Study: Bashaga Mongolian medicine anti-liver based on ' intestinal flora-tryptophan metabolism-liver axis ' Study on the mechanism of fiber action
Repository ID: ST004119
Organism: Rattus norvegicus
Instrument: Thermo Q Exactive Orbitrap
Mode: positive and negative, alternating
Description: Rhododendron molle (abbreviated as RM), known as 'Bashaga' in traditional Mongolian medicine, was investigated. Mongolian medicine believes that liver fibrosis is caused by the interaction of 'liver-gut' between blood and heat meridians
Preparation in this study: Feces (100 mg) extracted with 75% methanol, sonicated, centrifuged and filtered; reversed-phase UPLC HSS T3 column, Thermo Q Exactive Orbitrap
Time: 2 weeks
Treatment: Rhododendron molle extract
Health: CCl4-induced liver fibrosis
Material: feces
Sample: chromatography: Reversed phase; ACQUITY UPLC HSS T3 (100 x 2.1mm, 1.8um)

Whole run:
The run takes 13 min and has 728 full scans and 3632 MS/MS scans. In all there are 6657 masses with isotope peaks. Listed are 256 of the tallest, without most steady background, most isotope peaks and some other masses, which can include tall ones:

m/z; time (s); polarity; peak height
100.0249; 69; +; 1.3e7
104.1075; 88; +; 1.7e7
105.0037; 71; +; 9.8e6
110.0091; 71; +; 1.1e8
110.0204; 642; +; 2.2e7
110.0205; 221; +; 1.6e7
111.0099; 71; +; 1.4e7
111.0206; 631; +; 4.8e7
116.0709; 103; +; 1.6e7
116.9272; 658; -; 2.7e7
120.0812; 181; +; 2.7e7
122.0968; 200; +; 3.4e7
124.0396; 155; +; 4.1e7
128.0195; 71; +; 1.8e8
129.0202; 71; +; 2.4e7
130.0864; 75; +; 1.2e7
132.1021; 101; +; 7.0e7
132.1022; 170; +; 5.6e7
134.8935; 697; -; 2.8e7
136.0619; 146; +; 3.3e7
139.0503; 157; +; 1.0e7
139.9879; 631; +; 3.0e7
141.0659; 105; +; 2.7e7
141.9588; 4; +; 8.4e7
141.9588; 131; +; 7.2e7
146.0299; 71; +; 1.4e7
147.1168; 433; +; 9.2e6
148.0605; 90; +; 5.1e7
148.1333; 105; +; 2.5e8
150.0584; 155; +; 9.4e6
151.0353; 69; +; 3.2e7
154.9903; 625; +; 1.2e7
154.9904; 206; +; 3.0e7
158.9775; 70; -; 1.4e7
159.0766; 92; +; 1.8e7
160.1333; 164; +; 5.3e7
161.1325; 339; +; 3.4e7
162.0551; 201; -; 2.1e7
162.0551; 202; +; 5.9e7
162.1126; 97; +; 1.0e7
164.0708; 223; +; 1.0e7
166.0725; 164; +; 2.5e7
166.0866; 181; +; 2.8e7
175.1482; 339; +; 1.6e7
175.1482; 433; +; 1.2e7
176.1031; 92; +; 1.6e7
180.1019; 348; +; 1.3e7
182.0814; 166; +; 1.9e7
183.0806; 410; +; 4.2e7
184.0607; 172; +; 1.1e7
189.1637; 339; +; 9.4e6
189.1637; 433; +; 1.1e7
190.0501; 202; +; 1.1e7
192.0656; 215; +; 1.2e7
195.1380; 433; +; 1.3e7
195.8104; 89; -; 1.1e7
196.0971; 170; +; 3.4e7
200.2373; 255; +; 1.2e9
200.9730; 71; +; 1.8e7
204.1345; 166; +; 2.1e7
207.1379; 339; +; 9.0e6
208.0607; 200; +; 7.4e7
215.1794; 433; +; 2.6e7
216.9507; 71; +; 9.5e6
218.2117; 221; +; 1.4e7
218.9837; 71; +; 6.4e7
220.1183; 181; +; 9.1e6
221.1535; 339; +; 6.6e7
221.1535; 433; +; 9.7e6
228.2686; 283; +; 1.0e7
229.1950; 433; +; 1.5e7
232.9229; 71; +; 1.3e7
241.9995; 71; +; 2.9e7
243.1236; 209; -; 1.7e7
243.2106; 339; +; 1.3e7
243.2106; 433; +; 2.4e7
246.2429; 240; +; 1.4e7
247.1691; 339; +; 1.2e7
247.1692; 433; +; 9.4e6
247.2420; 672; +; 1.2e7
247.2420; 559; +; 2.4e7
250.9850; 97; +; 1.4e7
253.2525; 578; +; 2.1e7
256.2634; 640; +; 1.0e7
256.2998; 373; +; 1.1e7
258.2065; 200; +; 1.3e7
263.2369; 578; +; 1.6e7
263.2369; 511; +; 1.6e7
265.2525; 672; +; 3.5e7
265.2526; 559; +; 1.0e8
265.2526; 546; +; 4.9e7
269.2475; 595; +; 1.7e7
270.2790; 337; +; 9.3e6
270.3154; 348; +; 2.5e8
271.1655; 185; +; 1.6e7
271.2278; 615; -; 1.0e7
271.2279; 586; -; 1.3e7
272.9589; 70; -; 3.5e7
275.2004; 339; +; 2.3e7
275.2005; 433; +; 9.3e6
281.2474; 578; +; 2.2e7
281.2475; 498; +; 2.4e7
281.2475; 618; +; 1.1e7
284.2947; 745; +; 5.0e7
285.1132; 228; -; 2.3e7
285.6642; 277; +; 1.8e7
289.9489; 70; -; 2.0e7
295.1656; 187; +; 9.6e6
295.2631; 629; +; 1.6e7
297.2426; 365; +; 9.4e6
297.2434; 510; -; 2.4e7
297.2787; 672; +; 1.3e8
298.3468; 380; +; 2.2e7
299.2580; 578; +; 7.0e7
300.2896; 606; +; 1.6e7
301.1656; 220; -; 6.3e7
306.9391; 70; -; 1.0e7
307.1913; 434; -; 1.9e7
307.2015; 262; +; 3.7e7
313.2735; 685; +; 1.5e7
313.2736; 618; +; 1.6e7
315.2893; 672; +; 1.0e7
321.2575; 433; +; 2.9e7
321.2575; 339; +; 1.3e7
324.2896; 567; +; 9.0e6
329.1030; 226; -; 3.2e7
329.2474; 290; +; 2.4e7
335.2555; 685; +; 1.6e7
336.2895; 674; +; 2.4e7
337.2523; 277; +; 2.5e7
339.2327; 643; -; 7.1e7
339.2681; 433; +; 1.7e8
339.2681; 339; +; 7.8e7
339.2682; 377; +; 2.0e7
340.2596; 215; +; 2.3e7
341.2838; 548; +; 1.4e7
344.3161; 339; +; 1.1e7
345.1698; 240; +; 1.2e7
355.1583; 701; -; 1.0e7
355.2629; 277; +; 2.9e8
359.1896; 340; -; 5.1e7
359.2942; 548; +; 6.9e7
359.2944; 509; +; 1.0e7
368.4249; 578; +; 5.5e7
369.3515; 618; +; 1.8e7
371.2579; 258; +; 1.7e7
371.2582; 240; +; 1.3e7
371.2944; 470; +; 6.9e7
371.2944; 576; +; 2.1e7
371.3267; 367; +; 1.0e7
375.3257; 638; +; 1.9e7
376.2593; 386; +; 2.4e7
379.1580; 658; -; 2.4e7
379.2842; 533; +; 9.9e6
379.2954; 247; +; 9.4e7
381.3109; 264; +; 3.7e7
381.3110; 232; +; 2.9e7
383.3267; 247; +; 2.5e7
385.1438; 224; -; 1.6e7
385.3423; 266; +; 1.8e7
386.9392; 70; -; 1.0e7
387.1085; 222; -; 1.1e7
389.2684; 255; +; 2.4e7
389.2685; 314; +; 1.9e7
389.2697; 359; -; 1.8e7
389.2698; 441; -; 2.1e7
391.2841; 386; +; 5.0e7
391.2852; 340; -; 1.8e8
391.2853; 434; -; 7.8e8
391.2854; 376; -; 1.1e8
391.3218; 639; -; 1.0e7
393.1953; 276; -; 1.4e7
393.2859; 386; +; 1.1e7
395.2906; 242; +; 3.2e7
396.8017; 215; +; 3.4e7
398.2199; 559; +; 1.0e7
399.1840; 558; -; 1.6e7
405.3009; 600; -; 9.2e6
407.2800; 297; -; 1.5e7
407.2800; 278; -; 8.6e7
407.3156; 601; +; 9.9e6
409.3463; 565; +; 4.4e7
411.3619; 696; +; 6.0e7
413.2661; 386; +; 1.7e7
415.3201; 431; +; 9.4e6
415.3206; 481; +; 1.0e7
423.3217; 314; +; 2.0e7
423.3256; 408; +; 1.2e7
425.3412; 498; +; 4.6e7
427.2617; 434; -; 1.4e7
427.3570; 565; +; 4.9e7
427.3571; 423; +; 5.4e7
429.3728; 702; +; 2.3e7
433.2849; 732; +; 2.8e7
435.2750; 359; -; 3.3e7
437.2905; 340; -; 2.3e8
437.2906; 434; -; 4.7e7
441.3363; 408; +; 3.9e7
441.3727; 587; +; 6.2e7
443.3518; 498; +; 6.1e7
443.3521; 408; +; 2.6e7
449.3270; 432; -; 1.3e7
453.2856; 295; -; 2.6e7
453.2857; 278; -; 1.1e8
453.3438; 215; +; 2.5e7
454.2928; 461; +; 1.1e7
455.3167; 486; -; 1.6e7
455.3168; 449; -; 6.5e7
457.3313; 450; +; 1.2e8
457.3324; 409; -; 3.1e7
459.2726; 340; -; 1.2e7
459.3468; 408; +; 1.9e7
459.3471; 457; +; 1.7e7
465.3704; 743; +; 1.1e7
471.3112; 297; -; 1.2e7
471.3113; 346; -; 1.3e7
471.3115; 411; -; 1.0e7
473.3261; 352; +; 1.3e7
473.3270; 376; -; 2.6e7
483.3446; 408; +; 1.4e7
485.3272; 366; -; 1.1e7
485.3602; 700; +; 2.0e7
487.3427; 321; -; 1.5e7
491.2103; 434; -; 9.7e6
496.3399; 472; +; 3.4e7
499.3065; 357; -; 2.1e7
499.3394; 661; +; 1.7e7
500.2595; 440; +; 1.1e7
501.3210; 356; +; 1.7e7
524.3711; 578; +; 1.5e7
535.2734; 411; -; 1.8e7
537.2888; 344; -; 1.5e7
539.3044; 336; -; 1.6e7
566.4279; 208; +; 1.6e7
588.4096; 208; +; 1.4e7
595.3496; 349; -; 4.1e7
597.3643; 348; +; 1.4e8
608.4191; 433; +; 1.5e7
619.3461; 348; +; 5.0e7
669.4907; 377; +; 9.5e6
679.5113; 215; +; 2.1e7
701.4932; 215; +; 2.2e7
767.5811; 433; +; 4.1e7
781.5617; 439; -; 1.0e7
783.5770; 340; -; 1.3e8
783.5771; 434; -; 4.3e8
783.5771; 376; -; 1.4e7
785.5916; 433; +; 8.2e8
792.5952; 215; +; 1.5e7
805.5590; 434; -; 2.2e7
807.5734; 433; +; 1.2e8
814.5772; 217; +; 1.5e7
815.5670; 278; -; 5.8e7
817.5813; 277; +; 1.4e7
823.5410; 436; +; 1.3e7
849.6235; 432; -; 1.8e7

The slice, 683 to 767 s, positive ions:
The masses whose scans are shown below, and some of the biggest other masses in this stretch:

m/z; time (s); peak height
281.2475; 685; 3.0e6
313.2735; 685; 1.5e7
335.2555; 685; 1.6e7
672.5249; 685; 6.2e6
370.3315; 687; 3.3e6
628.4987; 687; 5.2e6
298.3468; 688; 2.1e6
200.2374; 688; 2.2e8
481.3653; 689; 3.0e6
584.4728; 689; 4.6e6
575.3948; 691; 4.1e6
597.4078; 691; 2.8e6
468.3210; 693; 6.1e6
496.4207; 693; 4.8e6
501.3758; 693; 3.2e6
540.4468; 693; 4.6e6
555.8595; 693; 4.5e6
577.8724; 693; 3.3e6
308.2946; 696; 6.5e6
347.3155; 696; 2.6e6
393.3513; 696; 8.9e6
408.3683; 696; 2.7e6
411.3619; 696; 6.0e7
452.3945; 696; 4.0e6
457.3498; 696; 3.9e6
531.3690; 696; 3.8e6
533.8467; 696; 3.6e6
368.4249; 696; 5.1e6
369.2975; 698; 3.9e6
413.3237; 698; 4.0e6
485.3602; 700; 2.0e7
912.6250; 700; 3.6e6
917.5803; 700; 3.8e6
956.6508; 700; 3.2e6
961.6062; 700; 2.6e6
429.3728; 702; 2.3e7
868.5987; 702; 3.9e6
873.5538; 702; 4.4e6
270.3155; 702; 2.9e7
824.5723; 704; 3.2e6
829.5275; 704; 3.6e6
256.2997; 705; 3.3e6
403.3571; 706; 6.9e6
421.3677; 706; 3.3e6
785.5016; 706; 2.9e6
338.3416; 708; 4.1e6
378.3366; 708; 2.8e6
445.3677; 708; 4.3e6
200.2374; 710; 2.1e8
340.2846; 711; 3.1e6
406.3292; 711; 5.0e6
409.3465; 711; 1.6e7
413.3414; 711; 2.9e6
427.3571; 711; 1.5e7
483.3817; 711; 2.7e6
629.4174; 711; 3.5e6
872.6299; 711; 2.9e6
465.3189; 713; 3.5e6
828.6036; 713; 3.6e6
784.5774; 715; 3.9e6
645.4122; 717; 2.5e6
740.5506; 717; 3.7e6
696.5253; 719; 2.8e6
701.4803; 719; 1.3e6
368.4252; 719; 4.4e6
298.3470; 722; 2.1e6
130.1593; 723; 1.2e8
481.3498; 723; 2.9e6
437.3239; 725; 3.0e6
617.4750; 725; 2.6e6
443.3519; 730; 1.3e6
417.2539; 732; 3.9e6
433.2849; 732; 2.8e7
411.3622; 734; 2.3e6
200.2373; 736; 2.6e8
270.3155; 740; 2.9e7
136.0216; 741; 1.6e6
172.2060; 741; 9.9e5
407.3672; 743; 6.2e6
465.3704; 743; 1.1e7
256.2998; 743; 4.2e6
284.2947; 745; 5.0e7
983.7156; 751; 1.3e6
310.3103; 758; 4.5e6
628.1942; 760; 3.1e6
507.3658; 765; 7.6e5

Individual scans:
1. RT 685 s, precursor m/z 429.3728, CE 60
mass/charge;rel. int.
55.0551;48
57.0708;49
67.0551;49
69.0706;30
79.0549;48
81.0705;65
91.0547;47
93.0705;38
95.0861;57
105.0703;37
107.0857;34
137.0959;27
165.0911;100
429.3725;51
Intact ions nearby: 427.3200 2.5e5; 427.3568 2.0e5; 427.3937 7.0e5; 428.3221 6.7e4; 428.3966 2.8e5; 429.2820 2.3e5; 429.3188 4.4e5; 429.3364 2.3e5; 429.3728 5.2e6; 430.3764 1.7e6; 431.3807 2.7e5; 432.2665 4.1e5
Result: The ion is C29H49O2+. Estimated probability 0.97.
Peaks: 55.0551: C4H7+; 57.0708: C4H9+; 67.0551: C5H7+; 69.0706: C5H9+; 79.0549: C6H7+; 81.0705: C6H9+; 91.0547: C7H7+; 93.0705: C7H9+; 95.0861: C7H11+; 105.0703: C8H9+; 107.0857: C8H11+; 137.0959: C9H13O+; 165.0911: C10H13O2+; 429.3725: precursor
Structure candidates for C29H48O2 [M+H]+, most likely first: CCC(CCC(C)C1CCC2C3C(=O)C=C4CC(O)CCC4(C)C3CCC12C)C(C)C, p=17%; Stigmastane-3,6-dione, CCC(CCC(C)C1CCC2C3CC(=O)C4CC(=O)CCC4(C)C3CCC12C)C(C)C, p=6%; 1alpha-Hydroxyvitamin D5, C=C1C(=CC=C2CCCC3(C)C2CCC3C(C)CCC(CC)C(C)C)CC(O)CC1O, p=5%; C=C1C(=O)C(C)=C2CCC(C)(CCCC(C)CCCC(C)CCCC(C)C)OC2=C1C, p=3%; not listed, p=69%

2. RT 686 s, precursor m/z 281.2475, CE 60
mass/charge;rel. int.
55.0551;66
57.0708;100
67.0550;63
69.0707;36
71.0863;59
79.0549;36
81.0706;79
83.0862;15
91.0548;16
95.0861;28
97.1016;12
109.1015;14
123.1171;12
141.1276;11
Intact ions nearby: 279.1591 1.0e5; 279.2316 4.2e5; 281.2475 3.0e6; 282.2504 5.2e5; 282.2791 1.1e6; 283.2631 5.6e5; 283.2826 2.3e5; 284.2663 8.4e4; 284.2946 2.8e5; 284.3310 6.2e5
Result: The ion is C18H33O2+. Estimated probability 1.00. Likely class: Fatty Acyls.
Peaks: 55.0551: C4H7+; 57.0708: C4H9+; 67.0550: C5H7+; 69.0707: C5H9+; 71.0863: C5H11+; 79.0549: C6H7+; 81.0706: C6H9+; 83.0862: C6H11+; 91.0548: C7H7+; 95.0861: C7H11+; 97.1016: C7H13+; 109.1015: C8H13+; 123.1171: C9H15+; 141.1276: C9H17O+

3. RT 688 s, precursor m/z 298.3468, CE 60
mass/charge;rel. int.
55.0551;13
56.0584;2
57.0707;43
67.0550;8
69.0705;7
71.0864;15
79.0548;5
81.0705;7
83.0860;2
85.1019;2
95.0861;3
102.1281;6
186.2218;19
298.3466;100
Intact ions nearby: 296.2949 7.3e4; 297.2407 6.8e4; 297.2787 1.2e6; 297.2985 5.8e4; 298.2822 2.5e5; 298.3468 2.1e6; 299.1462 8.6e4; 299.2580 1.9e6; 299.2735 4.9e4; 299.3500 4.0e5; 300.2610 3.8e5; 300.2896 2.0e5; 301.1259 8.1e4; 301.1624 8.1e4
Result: The ion is C20H44N+. Estimated probability 1.00.
Peaks: 55.0551: C4H7+; 57.0707: C4H9+; 69.0705: C5H9+; 71.0864: C5H11+; 85.1019: C6H13+; 102.1281: C6H16N+; 186.2218: C12H28N+; 298.3466: precursor

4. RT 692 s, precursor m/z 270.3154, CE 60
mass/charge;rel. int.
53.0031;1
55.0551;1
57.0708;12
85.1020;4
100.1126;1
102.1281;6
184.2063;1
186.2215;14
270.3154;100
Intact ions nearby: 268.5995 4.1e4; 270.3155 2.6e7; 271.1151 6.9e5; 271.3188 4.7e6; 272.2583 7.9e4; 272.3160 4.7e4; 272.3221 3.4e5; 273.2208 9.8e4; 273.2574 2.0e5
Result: The ion is C18H40N+. Estimated probability 1.00. Likely class: Organonitrogen compounds.
Peaks: 55.0551: C4H7+; 57.0708: C4H9+; 85.1020: C6H13+; 100.1126: C6H14N+; 102.1281: C6H16N+; 184.2063: C12H26N+ (loss of C6H14); 186.2215: C12H28N+ (loss of C6H12); 270.3154: precursor

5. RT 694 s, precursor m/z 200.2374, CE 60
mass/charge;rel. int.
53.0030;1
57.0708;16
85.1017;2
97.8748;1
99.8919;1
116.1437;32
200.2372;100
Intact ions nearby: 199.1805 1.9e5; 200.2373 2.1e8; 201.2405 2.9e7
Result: The ion is C13H30N+. Estimated probability 1.00. Likely class: Organonitrogen compounds.
Peaks: 57.0708: C4H9+; 85.1017: C6H13+; 116.1437: C7H18N+ (loss of C6H12); 200.2372: precursor

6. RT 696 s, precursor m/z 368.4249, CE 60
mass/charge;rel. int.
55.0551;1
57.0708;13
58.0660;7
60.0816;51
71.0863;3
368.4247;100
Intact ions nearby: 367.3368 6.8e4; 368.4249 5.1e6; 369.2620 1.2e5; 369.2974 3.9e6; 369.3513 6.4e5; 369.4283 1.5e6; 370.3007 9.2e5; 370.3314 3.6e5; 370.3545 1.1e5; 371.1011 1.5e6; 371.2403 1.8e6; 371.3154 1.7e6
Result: C25H54N+; most likely C25H54N as [M]+. No structure assigned. Estimated probability 0.95. Likely class: Organonitrogen compounds.
Peaks: 57.0708: C4H9+; 58.0660: C3H8N+; 60.0816: C3H10N+; 71.0863: C5H11+; 368.4247: precursor
Structure candidates for C25H54N [M]+, most likely first: docosyl(trimethyl)azanium, CCCCCCCCCCCCCCCCCCCCCC[N+](C)(C)C, p=58%; not listed, p=42%

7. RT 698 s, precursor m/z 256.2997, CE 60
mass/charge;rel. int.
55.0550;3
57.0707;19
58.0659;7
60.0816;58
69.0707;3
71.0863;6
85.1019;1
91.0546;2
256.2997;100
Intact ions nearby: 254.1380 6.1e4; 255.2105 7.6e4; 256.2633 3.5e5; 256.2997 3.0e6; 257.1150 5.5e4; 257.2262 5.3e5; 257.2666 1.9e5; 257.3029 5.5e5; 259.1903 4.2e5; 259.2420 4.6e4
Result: Trimethyltetradecylammonium, CCCCCCCCCCCCCC[N+](C)(C)C or a close isomer (C17H38N, [M]+). Estimated probability 0.94.
Peaks: 55.0550: C4H7+; 57.0707: C4H9+; 58.0659: C3H8N+; 60.0816: C3H10N+; 69.0707: C5H9+; 71.0863: C5H11+; 256.2997: precursor

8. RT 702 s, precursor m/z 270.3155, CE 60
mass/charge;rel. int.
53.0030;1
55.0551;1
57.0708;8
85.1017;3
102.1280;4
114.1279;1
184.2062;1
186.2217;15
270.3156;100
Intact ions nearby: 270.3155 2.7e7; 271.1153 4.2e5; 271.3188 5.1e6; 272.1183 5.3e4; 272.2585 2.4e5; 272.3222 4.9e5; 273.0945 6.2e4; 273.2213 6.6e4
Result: The ion is C18H40N+. Estimated probability 1.00. Likely class: Organonitrogen compounds.
Peaks: 55.0551: C4H7+; 57.0708: C4H9+; 85.1017: C6H13+; 102.1280: C6H16N+; 184.2062: C12H26N+ (loss of C6H14); 186.2217: C12H28N+ (loss of C6H12); 270.3156: precursor

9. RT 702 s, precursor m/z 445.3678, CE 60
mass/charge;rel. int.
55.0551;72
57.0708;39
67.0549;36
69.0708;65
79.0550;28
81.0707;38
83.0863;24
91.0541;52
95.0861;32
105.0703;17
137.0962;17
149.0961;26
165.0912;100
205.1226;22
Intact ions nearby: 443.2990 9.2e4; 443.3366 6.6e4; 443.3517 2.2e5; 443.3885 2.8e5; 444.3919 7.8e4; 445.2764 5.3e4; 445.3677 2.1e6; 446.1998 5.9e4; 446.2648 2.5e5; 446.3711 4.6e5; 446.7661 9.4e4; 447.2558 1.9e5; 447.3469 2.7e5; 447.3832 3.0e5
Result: The ion is C29H49O3+. Estimated probability 0.99. Likely class: Prenol lipids.
Peaks: 55.0551: C4H7+; 57.0708: C4H9+; 67.0549: C5H7+; 69.0708: C5H9+; 79.0550: C6H7+; 81.0707: C6H9+; 83.0863: C6H11+; 91.0541: C7H7+; 95.0861: C7H11+; 105.0703: C8H9+; 137.0962: C9H13O+; 149.0961: C10H13O+; 165.0912: C10H13O2+; 205.1226: C13H17O2+

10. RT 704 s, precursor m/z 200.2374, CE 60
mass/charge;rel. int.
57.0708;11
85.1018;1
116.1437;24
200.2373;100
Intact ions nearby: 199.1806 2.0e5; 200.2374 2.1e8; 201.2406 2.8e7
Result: The ion is C13H30N+. Estimated probability 0.99. Likely class: Organonitrogen compounds.
Peaks: 57.0708: C4H9+; 85.1018: C6H13+; 116.1437: C7H18N+ (loss of C6H12); 200.2373: precursor

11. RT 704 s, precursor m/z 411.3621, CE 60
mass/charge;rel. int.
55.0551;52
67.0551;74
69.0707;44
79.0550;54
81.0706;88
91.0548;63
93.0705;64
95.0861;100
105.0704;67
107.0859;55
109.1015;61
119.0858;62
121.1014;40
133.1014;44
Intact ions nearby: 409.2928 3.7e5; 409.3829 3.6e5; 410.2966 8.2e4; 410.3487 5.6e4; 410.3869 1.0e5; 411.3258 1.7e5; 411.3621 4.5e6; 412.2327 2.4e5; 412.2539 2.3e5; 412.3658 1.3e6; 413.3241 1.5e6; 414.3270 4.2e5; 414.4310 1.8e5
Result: The ion is C29H47O+. Estimated probability 1.00.
Peaks: 55.0551: C4H7+; 67.0551: C5H7+; 69.0707: C5H9+; 79.0550: C6H7+; 81.0706: C6H9+; 91.0548: C7H7+; 93.0705: C7H9+; 95.0861: C7H11+; 105.0704: C8H9+; 107.0859: C8H11+; 109.1015: C8H13+; 119.0858: C9H11+; 121.1014: C9H13+; 133.1014: C10H13+

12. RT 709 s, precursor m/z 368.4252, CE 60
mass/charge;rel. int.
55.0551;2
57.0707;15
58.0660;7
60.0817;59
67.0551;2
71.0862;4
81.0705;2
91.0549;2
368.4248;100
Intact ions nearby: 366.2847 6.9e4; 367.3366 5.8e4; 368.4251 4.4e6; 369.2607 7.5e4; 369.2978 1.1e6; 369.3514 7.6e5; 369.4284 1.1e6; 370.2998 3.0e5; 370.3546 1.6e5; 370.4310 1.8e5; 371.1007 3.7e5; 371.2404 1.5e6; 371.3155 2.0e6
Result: C25H54N+; most likely C25H54N as [M]+. No structure assigned. Estimated probability 0.95. Likely class: Organonitrogen compounds.
Peaks: 57.0707: C4H9+; 58.0660: C3H8N+; 60.0817: C3H10N+; 71.0862: C5H11+; 368.4248: precursor
Structure candidates for C25H54N [M]+, most likely first: docosyl(trimethyl)azanium, CCCCCCCCCCCCCCCCCCCCCC[N+](C)(C)C, p=57%; not listed, p=43%

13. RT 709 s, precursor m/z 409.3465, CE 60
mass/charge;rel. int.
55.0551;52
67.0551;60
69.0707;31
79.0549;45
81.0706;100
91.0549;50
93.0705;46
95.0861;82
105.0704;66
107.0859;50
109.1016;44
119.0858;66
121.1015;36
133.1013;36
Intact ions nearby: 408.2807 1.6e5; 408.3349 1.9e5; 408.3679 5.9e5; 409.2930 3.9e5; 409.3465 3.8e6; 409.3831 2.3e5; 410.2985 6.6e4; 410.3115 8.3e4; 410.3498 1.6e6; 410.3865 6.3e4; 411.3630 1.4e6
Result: The ion is C29H45O+. Estimated probability 0.99.
Peaks: 55.0551: C4H7+; 67.0551: C5H7+; 69.0707: C5H9+; 79.0549: C6H7+; 81.0706: C6H9+; 91.0549: C7H7+; 93.0705: C7H9+; 95.0861: C7H11+; 105.0704: C8H9+; 107.0859: C8H11+; 109.1016: C8H13+; 119.0858: C9H11+; 121.1015: C9H13+; 133.1013: C10H13+

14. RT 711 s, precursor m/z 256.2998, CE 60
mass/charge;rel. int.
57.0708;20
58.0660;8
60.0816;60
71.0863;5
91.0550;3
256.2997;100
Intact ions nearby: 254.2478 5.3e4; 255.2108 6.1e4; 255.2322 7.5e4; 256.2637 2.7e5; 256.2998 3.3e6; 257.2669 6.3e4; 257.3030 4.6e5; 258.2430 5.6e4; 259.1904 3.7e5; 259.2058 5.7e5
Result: Trimethyltetradecylammonium, CCCCCCCCCCCCCC[N+](C)(C)C or a close isomer (C17H38N, [M]+). Estimated probability 0.94. Likely class: Organonitrogen compounds.
Peaks: 57.0708: C4H9+; 58.0660: C3H8N+; 60.0816: C3H10N+; 71.0863: C5H11+; 256.2997: precursor

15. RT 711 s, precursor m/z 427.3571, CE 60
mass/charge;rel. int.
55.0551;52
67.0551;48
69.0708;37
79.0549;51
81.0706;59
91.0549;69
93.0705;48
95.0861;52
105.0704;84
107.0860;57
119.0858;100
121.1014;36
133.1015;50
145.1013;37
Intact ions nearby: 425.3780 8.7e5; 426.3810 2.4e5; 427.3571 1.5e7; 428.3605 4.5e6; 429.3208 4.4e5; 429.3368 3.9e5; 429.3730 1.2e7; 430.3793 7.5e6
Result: The ion is C29H47O2+. Estimated probability 0.99. Likely class: Prenol lipids.
Peaks: 55.0551: C4H7+; 67.0551: C5H7+; 69.0708: C5H9+; 79.0549: C6H7+; 81.0706: C6H9+; 91.0549: C7H7+; 93.0705: C7H9+; 95.0861: C7H11+; 105.0704: C8H9+; 107.0860: C8H11+; 119.0858: C9H11+; 121.1014: C9H13+; 133.1015: C10H13+; 145.1013: C11H13+

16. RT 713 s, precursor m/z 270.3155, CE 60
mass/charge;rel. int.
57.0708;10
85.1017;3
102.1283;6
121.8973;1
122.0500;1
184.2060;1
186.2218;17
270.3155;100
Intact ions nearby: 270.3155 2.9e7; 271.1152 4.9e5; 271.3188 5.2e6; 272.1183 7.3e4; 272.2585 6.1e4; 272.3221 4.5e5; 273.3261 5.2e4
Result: The ion is C18H40N+. Estimated probability 1.00. Likely class: Organonitrogen compounds.
Peaks: 57.0708: C4H9+; 85.1017: C6H13+; 102.1283: C6H16N+; 184.2060: C12H26N+ (loss of C6H14); 186.2218: C12H28N+ (loss of C6H12); 270.3155: precursor

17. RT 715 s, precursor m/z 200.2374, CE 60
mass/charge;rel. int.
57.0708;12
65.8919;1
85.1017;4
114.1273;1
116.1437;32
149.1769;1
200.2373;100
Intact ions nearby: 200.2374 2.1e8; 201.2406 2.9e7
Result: The ion is C13H30N+. Estimated probability 1.00. Likely class: Organonitrogen compounds.
Peaks: 57.0708: C4H9+; 85.1017: C6H13+; 116.1437: C7H18N+ (loss of C6H12); 200.2373: precursor

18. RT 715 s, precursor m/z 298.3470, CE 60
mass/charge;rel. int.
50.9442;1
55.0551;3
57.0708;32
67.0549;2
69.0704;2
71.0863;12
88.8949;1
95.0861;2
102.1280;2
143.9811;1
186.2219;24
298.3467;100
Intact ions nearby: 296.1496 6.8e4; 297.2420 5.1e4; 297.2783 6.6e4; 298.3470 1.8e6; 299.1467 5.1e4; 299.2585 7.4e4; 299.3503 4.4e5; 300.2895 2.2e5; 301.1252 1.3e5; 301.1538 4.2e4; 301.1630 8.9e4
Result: The ion is C20H44N+. Estimated probability 1.00.
Peaks: 55.0551: C4H7+; 57.0708: C4H9+; 69.0704: C5H9+; 71.0863: C5H11+; 102.1280: C6H16N+; 186.2219: C12H28N+; 298.3467: precursor

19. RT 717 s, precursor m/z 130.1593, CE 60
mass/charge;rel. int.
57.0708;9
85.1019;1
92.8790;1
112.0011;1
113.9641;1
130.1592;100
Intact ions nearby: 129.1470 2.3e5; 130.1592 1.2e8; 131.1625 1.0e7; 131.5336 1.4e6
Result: The ion is C8H20N+. Estimated probability 0.94.
Peaks: 57.0708: C4H9+ (loss of C4H11N); 85.1019: C6H13+ (loss of C2H7N); 130.1592: precursor

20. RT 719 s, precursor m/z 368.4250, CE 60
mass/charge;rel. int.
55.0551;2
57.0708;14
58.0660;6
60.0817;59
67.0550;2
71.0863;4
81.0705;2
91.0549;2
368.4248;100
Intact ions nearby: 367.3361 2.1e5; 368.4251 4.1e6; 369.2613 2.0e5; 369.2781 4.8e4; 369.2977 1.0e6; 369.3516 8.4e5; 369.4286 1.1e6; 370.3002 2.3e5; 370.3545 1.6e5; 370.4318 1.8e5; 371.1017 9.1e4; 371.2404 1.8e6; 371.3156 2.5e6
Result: C25H54N+; most likely C25H54N as [M]+. No structure assigned. Estimated probability 0.95. Likely class: Organonitrogen compounds.
Peaks: 57.0708: C4H9+; 58.0660: C3H8N+; 60.0817: C3H10N+; 71.0863: C5H11+; 368.4248: precursor
Structure candidates for C25H54N [M]+, most likely first: docosyl(trimethyl)azanium, CCCCCCCCCCCCCCCCCCCCCC[N+](C)(C)C, p=57%; not listed, p=43%

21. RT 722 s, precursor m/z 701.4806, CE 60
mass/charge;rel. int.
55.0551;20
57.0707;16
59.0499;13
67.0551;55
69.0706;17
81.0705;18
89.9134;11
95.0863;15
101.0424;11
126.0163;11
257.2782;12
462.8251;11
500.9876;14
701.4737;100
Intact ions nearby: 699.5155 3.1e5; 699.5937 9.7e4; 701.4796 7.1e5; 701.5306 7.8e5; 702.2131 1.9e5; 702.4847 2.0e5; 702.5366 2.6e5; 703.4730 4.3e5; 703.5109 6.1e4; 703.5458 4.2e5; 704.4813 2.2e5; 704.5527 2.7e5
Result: Fragments with one fitting formula: 95.0863 C7H11+, 81.0705 C6H9+, 69.0706 C5H9+, 59.0499 C3H7O+. The spectrum may be mixed.

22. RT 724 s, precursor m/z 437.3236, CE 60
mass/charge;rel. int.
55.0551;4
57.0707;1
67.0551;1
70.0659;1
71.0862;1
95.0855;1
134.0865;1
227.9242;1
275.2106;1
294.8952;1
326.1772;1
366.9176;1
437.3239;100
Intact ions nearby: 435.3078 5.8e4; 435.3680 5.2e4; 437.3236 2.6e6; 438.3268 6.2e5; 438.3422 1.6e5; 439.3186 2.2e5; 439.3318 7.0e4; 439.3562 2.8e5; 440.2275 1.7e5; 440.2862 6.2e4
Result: Fragments with one fitting formula: 95.0855 C7H11+, 71.0862 C5H11+, 70.0659 C4H8N+. Commonly read as 70.0659 (proline immonium), though other structures fit.

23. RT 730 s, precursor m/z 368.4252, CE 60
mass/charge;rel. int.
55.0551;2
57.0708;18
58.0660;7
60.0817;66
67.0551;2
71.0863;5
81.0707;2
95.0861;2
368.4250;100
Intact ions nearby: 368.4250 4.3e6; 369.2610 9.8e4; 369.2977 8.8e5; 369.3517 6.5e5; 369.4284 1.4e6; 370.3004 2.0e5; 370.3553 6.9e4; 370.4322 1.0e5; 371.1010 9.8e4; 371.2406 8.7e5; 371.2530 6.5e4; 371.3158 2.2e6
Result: C25H54N+; most likely C25H54N as [M]+. No structure assigned. Estimated probability 0.95. Likely class: Organonitrogen compounds.
Peaks: 57.0708: C4H9+; 58.0660: C3H8N+; 60.0817: C3H10N+; 71.0863: C5H11+; 368.4250: precursor
Structure candidates for C25H54N [M]+, most likely first: docosyl(trimethyl)azanium, CCCCCCCCCCCCCCCCCCCCCC[N+](C)(C)C, p=57%; not listed, p=43%

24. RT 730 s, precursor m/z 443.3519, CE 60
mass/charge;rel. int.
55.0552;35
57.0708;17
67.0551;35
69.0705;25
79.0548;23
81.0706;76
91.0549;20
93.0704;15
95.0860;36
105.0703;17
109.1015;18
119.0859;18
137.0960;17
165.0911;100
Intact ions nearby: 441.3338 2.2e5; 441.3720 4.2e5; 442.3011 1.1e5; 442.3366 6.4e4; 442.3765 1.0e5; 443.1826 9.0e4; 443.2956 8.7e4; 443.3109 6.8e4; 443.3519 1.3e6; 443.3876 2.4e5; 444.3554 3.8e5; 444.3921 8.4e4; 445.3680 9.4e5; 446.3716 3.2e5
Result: The ion is C29H47O3+. Estimated probability 1.00. Likely class: Prenol lipids.
Peaks: 55.0552: C4H7+; 57.0708: C4H9+; 67.0551: C5H7+; 69.0705: C5H9+; 79.0548: C6H7+; 81.0706: C6H9+; 91.0549: C7H7+; 93.0704: C7H9+; 95.0860: C7H11+; 105.0703: C8H9+; 109.1015: C8H13+; 119.0859: C9H11+; 137.0960: C9H13O+; 165.0911: C10H13O2+
Structure candidates, most likely first: 13'-carboxy-alpha-tocopherol, Cc1c(C)c2c(c(C)c1O)CCC(C)(CCCC(C)CCCC(C)CCCC(C)C(=O)O)O2 as [M+H-H2O]+, p=17%; CC(C)=CCCC(C)=CCCC(C)=CCCC(C)(O)CCc1c(C)c(O)c(C)c(C)c1O as [M+H]+, p=6%; CC(C=O)=CCCC(C)CCCC(C)CCCC1(C)CCc2c(C)c(O)c(C)c(C)c2O1 as [M+H]+ (in silico), p=4%; not listed, p=73%

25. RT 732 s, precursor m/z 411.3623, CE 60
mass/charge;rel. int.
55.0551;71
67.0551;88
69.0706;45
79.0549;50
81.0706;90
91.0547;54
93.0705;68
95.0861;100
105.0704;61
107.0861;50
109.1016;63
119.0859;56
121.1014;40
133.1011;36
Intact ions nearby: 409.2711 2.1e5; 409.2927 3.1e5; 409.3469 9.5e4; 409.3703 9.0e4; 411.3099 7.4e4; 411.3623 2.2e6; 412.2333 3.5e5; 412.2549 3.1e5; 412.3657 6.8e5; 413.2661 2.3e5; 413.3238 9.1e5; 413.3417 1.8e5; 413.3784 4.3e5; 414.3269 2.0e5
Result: The ion is C29H47O+. Estimated probability 1.00.
Peaks: 55.0551: C4H7+; 67.0551: C5H7+; 69.0706: C5H9+; 79.0549: C6H7+; 81.0706: C6H9+; 91.0547: C7H7+; 93.0705: C7H9+; 95.0861: C7H11+; 105.0704: C8H9+; 107.0861: C8H11+; 109.1016: C8H13+; 119.0859: C9H11+; 121.1014: C9H13+; 133.1011: C10H13+

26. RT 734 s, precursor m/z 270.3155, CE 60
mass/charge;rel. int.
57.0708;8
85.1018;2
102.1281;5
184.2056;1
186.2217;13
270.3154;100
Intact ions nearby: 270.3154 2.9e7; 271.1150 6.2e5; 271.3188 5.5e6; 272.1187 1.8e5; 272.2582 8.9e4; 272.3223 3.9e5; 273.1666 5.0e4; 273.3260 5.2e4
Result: The ion is C18H40N+. Estimated probability 1.00.
Peaks: 57.0708: C4H9+; 85.1018: C6H13+; 102.1281: C6H16N+; 186.2217: C12H28N+ (loss of C6H12); 270.3154: precursor

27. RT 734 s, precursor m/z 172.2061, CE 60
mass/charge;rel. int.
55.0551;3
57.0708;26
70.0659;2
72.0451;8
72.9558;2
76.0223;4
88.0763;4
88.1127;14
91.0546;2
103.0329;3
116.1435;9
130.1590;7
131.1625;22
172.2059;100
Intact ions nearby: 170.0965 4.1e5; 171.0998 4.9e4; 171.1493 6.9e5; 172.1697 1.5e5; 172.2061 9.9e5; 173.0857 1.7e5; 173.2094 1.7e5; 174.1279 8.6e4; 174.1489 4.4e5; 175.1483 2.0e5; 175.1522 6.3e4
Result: C11H26N+; most likely C11H25N as [M+H]+. No structure assigned. Estimated probability 0.98.
Peaks: 55.0551: C4H7+; 57.0708: C4H9+; 88.1127: C5H14N+ (loss of C6H12); 116.1435: C7H18N+ (loss of C4H8); 130.1590: C8H20N+ (loss of C3H6); 172.2059: precursor
Structure candidates for C11H25N [M+H]+, most likely first: Iproheptine, CC(C)CCCC(C)NC(C)C, p=40%; 3-methyl-N-pentan-2-ylpentan-2-amine, CCCC(C)NC(C)C(C)CC, p=5%; undecan-1-amine, CCCCCCCCCCCN, p=3%; not listed, p=52%

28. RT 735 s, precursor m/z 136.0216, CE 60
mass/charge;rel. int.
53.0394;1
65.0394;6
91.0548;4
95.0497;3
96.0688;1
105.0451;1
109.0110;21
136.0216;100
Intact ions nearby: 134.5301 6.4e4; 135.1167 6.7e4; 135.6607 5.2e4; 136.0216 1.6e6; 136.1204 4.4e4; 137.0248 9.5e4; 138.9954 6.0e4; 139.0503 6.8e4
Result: The ion is C7H6NS+. Estimated probability 1.00. Likely class: Benzothiazoles.
Peaks: 65.0394: C5H5+ (loss of C2HNS); 109.0110: C6H5S+ (loss of HCN); 136.0216: precursor

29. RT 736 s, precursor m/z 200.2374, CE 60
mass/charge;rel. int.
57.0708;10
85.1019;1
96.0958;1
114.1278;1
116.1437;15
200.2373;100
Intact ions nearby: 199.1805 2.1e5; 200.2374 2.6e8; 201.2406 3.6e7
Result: The ion is C13H30N+. Estimated probability 0.99. Likely class: Organonitrogen compounds.
Peaks: 57.0708: C4H9+; 85.1019: C6H13+; 114.1278: C7H16N+ (loss of C6H14); 116.1437: C7H18N+ (loss of C6H12); 200.2373: precursor

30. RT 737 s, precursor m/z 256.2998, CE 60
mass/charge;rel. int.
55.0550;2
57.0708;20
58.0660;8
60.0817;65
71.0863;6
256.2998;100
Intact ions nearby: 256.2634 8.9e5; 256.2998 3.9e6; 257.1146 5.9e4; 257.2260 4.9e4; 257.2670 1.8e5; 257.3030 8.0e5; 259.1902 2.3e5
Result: Trimethyltetradecylammonium, CCCCCCCCCCCCCC[N+](C)(C)C or a close isomer (C17H38N, [M]+). Estimated probability 0.94. Likely class: Organonitrogen compounds.
Peaks: 57.0708: C4H9+; 58.0660: C3H8N+; 60.0817: C3H10N+; 71.0863: C5H11+; 256.2998: precursor

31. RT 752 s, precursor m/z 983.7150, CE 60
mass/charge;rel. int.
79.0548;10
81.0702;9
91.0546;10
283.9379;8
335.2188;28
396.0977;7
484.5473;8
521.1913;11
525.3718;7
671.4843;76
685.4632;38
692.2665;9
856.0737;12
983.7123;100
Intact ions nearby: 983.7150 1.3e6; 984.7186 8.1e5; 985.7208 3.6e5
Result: Fragments with one fitting formula: 91.0546 C7H7+, 81.0702 C6H9+, 79.0548 C6H7+.

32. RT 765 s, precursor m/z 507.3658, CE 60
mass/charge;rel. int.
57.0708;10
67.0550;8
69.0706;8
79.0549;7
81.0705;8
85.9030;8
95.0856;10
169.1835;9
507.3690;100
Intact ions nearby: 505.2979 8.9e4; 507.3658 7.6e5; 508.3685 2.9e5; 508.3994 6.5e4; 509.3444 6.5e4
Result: Best ion formula, uncertain: C28H52NaO6+. This spectrum alone may not be enough to confirm it. Estimated probability 0.75.
Peaks: 57.0708: C4H9+; 67.0550: C5H7+; 69.0706: C5H9+; 79.0549: C6H7+; 81.0705: C6H9+; 95.0856: C7H11+; 507.3690: precursor

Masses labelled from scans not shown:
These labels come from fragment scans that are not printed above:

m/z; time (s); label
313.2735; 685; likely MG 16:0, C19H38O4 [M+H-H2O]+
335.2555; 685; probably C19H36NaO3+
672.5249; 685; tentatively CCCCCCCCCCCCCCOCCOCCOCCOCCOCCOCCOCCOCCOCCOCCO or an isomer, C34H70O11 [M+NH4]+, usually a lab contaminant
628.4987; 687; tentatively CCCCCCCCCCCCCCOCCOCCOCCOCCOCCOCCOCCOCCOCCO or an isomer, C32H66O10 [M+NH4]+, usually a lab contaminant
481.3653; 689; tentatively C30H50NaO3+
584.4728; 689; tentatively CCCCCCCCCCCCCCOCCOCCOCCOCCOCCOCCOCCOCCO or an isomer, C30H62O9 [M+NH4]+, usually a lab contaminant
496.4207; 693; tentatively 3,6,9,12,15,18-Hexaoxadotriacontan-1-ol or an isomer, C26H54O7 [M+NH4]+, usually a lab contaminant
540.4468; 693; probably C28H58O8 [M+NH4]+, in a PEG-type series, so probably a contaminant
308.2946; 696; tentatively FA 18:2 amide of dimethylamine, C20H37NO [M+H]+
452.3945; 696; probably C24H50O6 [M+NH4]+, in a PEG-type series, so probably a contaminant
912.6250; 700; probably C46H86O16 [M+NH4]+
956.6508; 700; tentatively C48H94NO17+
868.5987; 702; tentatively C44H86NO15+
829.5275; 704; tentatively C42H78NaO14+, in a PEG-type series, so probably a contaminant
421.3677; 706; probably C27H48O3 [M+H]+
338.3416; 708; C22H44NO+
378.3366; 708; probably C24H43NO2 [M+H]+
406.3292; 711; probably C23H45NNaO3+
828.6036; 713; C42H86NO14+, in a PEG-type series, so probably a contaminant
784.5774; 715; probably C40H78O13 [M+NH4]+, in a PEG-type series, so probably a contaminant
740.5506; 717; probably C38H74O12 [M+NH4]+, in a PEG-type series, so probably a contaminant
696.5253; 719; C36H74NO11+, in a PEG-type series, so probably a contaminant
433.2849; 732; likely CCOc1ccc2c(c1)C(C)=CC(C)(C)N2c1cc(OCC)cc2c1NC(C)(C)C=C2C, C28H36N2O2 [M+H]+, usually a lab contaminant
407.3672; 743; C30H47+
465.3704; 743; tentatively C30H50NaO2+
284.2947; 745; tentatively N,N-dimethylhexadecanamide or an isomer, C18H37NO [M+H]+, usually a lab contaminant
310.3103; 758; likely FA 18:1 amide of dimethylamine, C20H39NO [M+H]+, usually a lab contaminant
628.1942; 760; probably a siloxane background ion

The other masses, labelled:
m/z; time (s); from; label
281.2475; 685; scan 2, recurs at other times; C18H33O2+ (perhaps background, or a peak's tail)
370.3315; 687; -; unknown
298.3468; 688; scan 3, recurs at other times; C20H44N+ (perhaps background, or a peak's tail)
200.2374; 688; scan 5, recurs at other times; C13H30N+ (perhaps background, or a peak's tail)
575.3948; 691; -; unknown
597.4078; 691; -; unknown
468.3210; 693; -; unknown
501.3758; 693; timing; probably [M+Na]+ of the molecule that gives 496.4207 (tentatively 3,6,9,12,15,18-Hexaoxadotriacontan-1-ol or an isomer), usually a lab contaminant
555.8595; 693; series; likely an ethoxylated polymer, in a series with steps of C2H4O
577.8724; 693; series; likely an ethoxylated polymer, in a series with steps of C2H4O
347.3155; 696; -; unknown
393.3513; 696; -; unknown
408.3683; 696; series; likely an ethoxylated polymer, in a series with steps of C2H4O
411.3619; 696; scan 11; C29H47O+
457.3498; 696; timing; probably [M+Na]+ of the molecule that gives 452.3945 (C24H50O6), in a PEG-type series, so probably a contaminant
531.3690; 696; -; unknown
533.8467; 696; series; likely an ethoxylated polymer, in a series with steps of C2H4O
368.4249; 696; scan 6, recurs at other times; probably C25H54N [M]+ (perhaps background, or a peak's tail)
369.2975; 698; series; likely an ethoxylated polymer, in a series with steps of C2H4O
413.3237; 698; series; likely an ethoxylated polymer, in a series with steps of C2H4O
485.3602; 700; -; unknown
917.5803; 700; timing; probably [M+Na]+ of the molecule that gives 912.6250 (C46H86O16)
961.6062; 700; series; likely an ethoxylated polymer, in a series with steps of C2H4O
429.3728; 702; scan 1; C29H49O2+
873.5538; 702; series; likely an ethoxylated polymer, in a series with steps of C2H4O
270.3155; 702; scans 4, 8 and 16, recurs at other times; C18H40N+ (perhaps background, or a peak's tail)
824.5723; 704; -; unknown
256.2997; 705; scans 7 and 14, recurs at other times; Trimethyltetradecylammonium or an isomer, C17H38N [M]+, usually a lab contaminant (perhaps background, or a peak's tail)
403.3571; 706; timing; probably [M+H-H2O]+ of the molecule that gives 421.3677 (C27H48O3)
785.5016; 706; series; likely an ethoxylated polymer, in a series with steps of C2H4O
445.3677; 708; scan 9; C29H49O3+
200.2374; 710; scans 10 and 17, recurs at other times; C13H30N+ (perhaps background, or a peak's tail)
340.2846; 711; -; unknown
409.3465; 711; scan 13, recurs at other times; C29H45O+ (perhaps background, or a peak's tail)
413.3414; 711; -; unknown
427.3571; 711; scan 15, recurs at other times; C29H47O2+ (perhaps background, or a peak's tail)
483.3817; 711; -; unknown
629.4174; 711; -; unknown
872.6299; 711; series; likely an ethoxylated polymer, in a series with steps of C2H4O
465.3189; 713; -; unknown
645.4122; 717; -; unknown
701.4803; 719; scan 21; unknown
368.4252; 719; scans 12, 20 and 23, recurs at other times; probably C25H54N [M]+ (perhaps background, or a peak's tail)
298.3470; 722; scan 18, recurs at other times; C20H44N+ (perhaps background, or a peak's tail)
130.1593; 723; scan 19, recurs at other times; C8H20N+ (perhaps background, or a peak's tail)
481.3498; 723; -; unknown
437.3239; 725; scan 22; unknown
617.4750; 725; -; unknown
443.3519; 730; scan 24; C29H47O3+
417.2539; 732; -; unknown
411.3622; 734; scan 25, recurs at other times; C29H47O+ (perhaps background, or a peak's tail)
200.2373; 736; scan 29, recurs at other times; C13H30N+ (perhaps background, or a peak's tail)
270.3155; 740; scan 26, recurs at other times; C18H40N+ (perhaps background, or a peak's tail)
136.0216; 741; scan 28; C7H6NS+
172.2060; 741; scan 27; probably C11H25N [M+H]+
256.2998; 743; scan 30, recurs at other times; Trimethyltetradecylammonium or an isomer, C17H38N [M]+, usually a lab contaminant (perhaps background, or a peak's tail)
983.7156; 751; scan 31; unknown
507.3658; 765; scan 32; tentatively C28H52NaO6+

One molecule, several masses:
- At 693 s, 2 masses probably come from one molecule, tentatively 3,6,9,12,15,18-Hexaoxadotriacontan-1-ol or an isomer (C26H54O7), usually a lab contaminant: 496.4207 [M+NH4]+ and 501.3758 [M+Na]+.
- At 696 s, 2 masses probably come from one molecule, C24H50O6, in a PEG-type series, so probably a contaminant: 452.3945 [M+NH4]+ and 457.3498 [M+Na]+.
- At 700 s, 2 masses probably come from one molecule, C46H86O16: 912.6250 [M+NH4]+ and 917.5803 [M+Na]+.
- At 706 s, 2 masses probably come from one molecule, C27H48O3: 421.3677 [M+H]+ and 403.3571 [M+H-H2O]+.